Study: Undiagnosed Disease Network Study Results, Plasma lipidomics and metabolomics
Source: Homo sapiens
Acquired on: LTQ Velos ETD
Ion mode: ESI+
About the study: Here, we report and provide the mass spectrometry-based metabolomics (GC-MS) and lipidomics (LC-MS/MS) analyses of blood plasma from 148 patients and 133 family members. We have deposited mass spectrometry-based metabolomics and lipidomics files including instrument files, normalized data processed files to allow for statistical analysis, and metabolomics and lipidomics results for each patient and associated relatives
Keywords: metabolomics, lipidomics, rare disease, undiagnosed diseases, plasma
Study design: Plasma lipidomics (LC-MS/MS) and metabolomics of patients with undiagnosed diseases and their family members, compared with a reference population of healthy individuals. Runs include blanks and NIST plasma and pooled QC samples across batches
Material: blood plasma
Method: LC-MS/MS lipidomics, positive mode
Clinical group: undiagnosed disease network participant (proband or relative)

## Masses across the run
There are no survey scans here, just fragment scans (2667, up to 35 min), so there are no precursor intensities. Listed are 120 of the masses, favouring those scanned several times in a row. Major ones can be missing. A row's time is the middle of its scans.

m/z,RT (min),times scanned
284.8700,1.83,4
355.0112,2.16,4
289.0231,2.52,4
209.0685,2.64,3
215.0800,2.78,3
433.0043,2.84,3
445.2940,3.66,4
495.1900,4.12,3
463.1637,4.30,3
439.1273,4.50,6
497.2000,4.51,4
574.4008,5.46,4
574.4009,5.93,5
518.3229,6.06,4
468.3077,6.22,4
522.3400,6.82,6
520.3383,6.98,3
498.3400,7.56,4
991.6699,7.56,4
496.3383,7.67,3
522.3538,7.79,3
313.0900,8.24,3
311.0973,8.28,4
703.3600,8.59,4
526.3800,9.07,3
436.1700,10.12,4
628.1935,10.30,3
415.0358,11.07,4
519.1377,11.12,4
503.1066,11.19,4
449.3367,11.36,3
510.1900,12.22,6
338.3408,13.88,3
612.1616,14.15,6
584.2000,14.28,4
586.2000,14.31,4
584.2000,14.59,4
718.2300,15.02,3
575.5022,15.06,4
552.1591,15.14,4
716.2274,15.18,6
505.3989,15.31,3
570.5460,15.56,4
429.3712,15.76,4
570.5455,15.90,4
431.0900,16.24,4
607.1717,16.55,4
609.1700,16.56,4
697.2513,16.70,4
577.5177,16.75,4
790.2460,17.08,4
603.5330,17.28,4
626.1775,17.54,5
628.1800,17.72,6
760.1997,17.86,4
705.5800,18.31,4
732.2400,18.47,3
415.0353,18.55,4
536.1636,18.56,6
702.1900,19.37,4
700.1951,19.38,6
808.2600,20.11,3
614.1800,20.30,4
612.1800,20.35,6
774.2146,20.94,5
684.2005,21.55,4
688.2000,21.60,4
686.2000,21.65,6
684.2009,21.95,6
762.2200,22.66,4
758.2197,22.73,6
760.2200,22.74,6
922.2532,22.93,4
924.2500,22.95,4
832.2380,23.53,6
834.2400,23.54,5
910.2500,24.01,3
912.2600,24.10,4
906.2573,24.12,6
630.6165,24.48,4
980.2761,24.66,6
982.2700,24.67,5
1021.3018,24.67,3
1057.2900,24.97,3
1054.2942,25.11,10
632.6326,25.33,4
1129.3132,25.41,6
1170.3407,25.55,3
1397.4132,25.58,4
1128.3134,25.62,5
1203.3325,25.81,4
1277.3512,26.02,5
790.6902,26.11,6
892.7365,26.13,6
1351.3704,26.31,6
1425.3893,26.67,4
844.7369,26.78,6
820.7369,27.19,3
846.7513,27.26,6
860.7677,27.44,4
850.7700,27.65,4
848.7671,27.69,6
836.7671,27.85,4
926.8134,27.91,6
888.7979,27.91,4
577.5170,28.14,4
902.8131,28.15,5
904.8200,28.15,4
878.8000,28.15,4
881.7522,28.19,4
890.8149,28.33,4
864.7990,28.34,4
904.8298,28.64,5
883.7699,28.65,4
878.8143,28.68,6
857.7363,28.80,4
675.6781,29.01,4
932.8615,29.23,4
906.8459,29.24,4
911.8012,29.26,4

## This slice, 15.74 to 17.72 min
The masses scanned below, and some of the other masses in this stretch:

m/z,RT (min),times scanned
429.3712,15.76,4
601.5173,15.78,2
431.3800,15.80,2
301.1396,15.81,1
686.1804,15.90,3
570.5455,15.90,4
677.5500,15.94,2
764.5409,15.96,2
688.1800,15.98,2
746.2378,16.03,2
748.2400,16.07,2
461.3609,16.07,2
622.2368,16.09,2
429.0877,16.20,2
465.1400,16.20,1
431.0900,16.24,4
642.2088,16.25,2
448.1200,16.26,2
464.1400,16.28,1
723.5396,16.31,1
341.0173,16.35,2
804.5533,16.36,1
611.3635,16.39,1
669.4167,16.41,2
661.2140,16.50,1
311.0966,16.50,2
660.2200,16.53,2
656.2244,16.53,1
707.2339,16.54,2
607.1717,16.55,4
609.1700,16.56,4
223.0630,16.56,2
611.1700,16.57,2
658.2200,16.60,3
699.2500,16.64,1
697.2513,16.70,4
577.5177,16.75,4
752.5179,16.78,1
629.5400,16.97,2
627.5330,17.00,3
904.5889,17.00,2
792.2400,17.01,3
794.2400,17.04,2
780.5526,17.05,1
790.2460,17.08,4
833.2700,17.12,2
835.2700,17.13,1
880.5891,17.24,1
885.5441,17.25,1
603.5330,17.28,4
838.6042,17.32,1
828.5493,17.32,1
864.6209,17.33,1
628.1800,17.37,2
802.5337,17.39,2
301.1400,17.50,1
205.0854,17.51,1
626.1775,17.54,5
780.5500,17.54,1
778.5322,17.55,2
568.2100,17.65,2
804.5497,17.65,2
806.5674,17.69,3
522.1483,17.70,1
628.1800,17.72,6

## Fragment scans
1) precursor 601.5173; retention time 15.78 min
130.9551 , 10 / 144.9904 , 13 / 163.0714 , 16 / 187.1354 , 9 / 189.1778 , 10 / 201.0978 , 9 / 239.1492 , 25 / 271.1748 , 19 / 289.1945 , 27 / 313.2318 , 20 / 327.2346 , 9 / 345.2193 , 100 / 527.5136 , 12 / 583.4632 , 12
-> Ion formula probably C39H69O4+. Some main peaks are unassigned, so the spectrum may be mixed.

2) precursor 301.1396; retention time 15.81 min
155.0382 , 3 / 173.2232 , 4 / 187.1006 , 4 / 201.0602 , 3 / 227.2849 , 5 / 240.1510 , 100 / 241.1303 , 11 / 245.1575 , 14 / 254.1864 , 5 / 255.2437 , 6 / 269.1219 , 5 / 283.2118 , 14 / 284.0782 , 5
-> Ion formula probably C16H22NaO4+. A better scan would help confirm this.

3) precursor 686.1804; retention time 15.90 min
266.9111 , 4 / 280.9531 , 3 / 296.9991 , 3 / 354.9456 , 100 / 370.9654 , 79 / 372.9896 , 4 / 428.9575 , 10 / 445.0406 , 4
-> Likely siloxane background ion. A better scan would help confirm this. Estimated probability 0.93.

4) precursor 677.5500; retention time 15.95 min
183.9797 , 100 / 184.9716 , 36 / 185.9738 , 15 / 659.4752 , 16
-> Likely inorganic or metal-containing ion. Estimated probability 0.80.

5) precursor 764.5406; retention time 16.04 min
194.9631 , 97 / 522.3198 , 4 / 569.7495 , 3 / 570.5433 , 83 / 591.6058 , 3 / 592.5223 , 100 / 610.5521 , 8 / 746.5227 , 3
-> Ion formula probably C40H79NO10P+. A better scan would help confirm this. Estimated probability 0.71.
Fragment ions:
570.5433 C35H72NO4+

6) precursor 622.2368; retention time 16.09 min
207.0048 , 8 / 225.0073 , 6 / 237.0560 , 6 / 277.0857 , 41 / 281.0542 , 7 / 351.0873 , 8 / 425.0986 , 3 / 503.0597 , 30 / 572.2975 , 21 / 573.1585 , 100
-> Likely siloxane background ion. A better scan would help confirm this. Estimated probability 0.93.

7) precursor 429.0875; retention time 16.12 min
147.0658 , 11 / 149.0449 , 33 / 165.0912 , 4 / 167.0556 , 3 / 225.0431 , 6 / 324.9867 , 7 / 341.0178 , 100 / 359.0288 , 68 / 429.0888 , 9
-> Likely siloxane background ion. Estimated probability 0.95.

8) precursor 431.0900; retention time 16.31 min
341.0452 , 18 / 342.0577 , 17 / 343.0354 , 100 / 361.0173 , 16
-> Likely inorganic or metal-containing ion. A better scan would help confirm this. Estimated probability 0.78.

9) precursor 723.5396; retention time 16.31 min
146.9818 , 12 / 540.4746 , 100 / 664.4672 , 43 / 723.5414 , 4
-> Tentatively the lipid SM 34:2;O2 (C39H77N2O6P, [M+Na]+). Estimated probability 0.55.
Fragment ions:
146.9818 C2H5NaO4P+
664.4672 C36H68NNaO6P+
723.5414 C39H77N2NaO6P+ precursor

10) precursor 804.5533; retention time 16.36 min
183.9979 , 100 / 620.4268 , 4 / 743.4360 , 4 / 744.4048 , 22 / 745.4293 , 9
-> Ion formula probably C46H79NO8P+. A better scan would help confirm this. Some main peaks are unassigned, so the spectrum may be mixed.

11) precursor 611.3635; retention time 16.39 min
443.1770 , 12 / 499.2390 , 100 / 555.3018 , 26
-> Ion formula probably C40H52O3P+. Estimated probability 0.66.
Fragment ions:
443.1770 C28H28O3P+
499.2390 C32H36O3P+
555.3018 C36H44O3P+
Candidates for C40H51O3P [M+H]+, with the chance of each:
CC(C)(C)c1ccc(OP(Oc2ccc(-c3ccccc3)cc2)Oc2ccc(C(C)(C)C)cc2C(C)(C)C)c(C(C)(C)C)c1 (in silico) 10%
none of these 90%

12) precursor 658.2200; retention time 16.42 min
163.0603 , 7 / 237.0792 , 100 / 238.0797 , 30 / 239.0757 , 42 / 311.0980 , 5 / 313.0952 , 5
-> Tentative formulas, best first: C29H37N3NaO13+ 0.34.

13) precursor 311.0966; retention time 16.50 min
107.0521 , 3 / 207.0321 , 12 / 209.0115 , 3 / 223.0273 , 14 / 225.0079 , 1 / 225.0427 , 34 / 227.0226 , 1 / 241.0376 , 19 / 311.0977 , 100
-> Likely siloxane background ion. Estimated probability 0.95.

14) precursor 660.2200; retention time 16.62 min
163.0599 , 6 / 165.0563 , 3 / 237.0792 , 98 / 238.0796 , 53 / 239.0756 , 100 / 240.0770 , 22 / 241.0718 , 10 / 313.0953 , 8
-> Tentative formulas, best first: C31H38N3O11S+ 0.10.

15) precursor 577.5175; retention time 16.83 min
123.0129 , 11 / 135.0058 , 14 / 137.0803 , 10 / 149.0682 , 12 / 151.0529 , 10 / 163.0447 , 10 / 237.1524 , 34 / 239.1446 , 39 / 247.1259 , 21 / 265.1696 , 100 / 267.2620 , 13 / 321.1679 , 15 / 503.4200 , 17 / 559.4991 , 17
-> Composition C37H69O4+; not identified further. A better scan would help confirm this.

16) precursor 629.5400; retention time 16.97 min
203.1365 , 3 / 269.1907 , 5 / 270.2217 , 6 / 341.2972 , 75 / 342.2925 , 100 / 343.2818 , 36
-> Ion formula probably C41H71O4+. What was isolated is the M+2 isotope of that ion.

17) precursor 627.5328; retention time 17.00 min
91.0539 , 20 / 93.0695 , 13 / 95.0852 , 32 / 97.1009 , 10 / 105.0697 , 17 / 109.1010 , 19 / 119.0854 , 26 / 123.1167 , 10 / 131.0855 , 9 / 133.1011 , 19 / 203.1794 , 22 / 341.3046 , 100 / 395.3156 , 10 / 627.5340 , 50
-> Ion formula probably C41H71O4+.
Fragment ions:
91.0539 C7H7+
93.0695 C7H9+
95.0852 C7H11+
97.1009 C7H13+
105.0697 C8H9+
109.1010 C8H13+
119.0854 C9H11+
123.1167 C9H15+
131.0855 C10H11+
133.1011 C10H13+
203.1794 C15H23+
341.3046 C21H41O3+
395.3156 C24H43O4+
627.5340 C41H71O4+ precursor

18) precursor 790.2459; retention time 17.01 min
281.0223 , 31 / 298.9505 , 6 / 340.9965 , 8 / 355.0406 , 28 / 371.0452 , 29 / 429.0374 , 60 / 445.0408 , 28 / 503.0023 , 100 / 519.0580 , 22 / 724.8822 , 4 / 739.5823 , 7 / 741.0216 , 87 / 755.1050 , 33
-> Likely siloxane background ion. A better scan would help confirm this. Estimated probability 0.93.

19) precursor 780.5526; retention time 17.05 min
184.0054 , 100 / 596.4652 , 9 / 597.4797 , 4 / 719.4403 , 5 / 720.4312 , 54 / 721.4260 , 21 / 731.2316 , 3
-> Ion formula probably C44H79NO8P+. A better scan would help confirm this.

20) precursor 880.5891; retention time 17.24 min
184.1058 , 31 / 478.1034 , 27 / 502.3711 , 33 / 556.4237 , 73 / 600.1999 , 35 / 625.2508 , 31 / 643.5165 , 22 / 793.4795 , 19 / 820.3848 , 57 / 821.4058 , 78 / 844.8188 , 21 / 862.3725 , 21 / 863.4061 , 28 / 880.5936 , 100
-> Ion formula probably C45H87NO13P+. A better scan would help confirm this. Some main peaks are unassigned, so the spectrum may be mixed.

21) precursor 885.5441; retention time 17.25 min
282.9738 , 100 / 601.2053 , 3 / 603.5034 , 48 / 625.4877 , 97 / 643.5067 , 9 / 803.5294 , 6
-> Ion formula probably C45H83NaO13P+. Estimated probability 0.79. Likely class: Glycerophospholipids. A better scan would help confirm this.

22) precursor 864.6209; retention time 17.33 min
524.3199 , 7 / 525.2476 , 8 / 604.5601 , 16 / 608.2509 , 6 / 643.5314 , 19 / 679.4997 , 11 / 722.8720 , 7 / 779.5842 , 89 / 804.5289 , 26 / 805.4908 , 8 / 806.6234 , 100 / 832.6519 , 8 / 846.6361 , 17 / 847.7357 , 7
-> Ion formula probably C46H90NO11S+. A better scan would help confirm this.

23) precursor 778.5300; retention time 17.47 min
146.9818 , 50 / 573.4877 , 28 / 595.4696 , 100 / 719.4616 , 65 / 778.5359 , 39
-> Ion formula probably C42H78NNaO8P+. Estimated probability 0.51. Likely class: Glycerophospholipids.
Fragment ions:
146.9818 C2H5NaO4P+
573.4877 C37H65O4+
719.4616 C39H69NaO8P+
778.5359 C42H78NNaO8P+ precursor

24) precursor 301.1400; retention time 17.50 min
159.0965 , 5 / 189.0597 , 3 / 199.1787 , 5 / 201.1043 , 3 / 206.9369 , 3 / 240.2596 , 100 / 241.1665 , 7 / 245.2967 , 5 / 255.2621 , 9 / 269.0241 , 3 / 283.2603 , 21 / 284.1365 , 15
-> Composition C16H22NaO4+; not identified further. Another ion of the same compound would help confirm this.

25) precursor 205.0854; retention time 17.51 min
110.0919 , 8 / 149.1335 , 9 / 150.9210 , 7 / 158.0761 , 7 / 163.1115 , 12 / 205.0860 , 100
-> Ion formula probably C12H13O3+. A better scan would help confirm this.

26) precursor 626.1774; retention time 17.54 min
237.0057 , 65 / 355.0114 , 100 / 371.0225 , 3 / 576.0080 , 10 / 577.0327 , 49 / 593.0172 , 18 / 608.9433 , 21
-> Likely siloxane background ion. A better scan would help confirm this. Estimated probability 0.93.

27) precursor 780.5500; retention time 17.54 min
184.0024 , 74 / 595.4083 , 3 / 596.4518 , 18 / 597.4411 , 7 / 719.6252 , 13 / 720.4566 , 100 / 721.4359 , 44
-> Ion formula probably C44H79NO8P+. Some main peaks are unassigned, so the spectrum may be mixed.

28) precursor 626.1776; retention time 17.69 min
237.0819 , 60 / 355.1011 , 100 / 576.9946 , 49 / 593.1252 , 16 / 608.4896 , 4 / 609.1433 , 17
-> Likely siloxane background ion. A better scan would help confirm this. Estimated probability 0.93.

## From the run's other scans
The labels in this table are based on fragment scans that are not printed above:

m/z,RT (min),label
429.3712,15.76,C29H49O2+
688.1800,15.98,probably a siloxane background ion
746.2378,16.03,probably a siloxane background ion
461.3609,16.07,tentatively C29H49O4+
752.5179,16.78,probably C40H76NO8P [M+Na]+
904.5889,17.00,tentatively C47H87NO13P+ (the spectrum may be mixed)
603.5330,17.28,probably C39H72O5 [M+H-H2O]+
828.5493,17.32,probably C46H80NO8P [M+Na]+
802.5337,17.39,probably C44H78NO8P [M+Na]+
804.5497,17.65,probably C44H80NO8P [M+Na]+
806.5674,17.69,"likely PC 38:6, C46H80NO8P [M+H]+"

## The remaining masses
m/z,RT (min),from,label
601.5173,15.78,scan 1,tentatively C39H69O4+ (the spectrum may be mixed)
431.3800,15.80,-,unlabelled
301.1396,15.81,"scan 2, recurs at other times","tentatively C16H22NaO4+ (perhaps background, or a peak's tail)"
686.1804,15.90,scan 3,probably a siloxane background ion
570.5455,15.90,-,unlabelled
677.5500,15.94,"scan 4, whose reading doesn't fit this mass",unlabelled
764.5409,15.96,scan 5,tentatively C40H79NO10P+
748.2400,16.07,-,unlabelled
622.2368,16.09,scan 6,probably a siloxane background ion
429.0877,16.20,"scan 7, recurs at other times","probably a siloxane background ion (perhaps background, or a peak's tail)"
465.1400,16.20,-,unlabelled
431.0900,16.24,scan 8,probably an inorganic or metal-containing ion
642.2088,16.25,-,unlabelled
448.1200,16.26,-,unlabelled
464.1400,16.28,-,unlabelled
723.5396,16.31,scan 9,"tentatively SM 34:2;O2, C39H77N2O6P [M+Na]+"
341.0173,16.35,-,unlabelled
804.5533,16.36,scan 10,tentatively C46H79NO8P+ (the spectrum may be mixed)
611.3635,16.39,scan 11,tentatively C40H52O3P+
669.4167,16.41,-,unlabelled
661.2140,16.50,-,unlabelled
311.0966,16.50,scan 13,probably a siloxane background ion
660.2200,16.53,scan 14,unlabelled
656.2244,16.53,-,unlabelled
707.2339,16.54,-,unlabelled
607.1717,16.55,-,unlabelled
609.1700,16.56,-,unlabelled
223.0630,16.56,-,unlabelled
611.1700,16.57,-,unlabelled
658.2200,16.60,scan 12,unlabelled
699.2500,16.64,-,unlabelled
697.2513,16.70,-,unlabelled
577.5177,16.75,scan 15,probably C37H69O4+
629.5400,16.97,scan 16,perhaps an isotope peak of C41H71O4+
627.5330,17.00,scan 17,tentatively C41H71O4+
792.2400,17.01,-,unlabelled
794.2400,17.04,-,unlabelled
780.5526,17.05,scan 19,tentatively C44H79NO8P+
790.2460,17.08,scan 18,probably a siloxane background ion
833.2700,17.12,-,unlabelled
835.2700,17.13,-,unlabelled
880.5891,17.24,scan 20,tentatively C45H87NO13P+ (the spectrum may be mixed)
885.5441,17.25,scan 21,tentatively C45H83NaO13P+
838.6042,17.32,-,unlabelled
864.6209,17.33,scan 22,tentatively C46H90NO11S+
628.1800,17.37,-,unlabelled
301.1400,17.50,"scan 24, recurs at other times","probably C16H22NaO4+ (perhaps background, or a peak's tail)"
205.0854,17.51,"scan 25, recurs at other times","tentatively C12H13O3+ (perhaps background, or a peak's tail)"
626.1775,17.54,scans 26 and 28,probably a siloxane background ion
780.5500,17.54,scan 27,tentatively C44H79NO8P+ (the spectrum may be mixed)
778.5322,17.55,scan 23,tentatively C42H78NNaO8P+
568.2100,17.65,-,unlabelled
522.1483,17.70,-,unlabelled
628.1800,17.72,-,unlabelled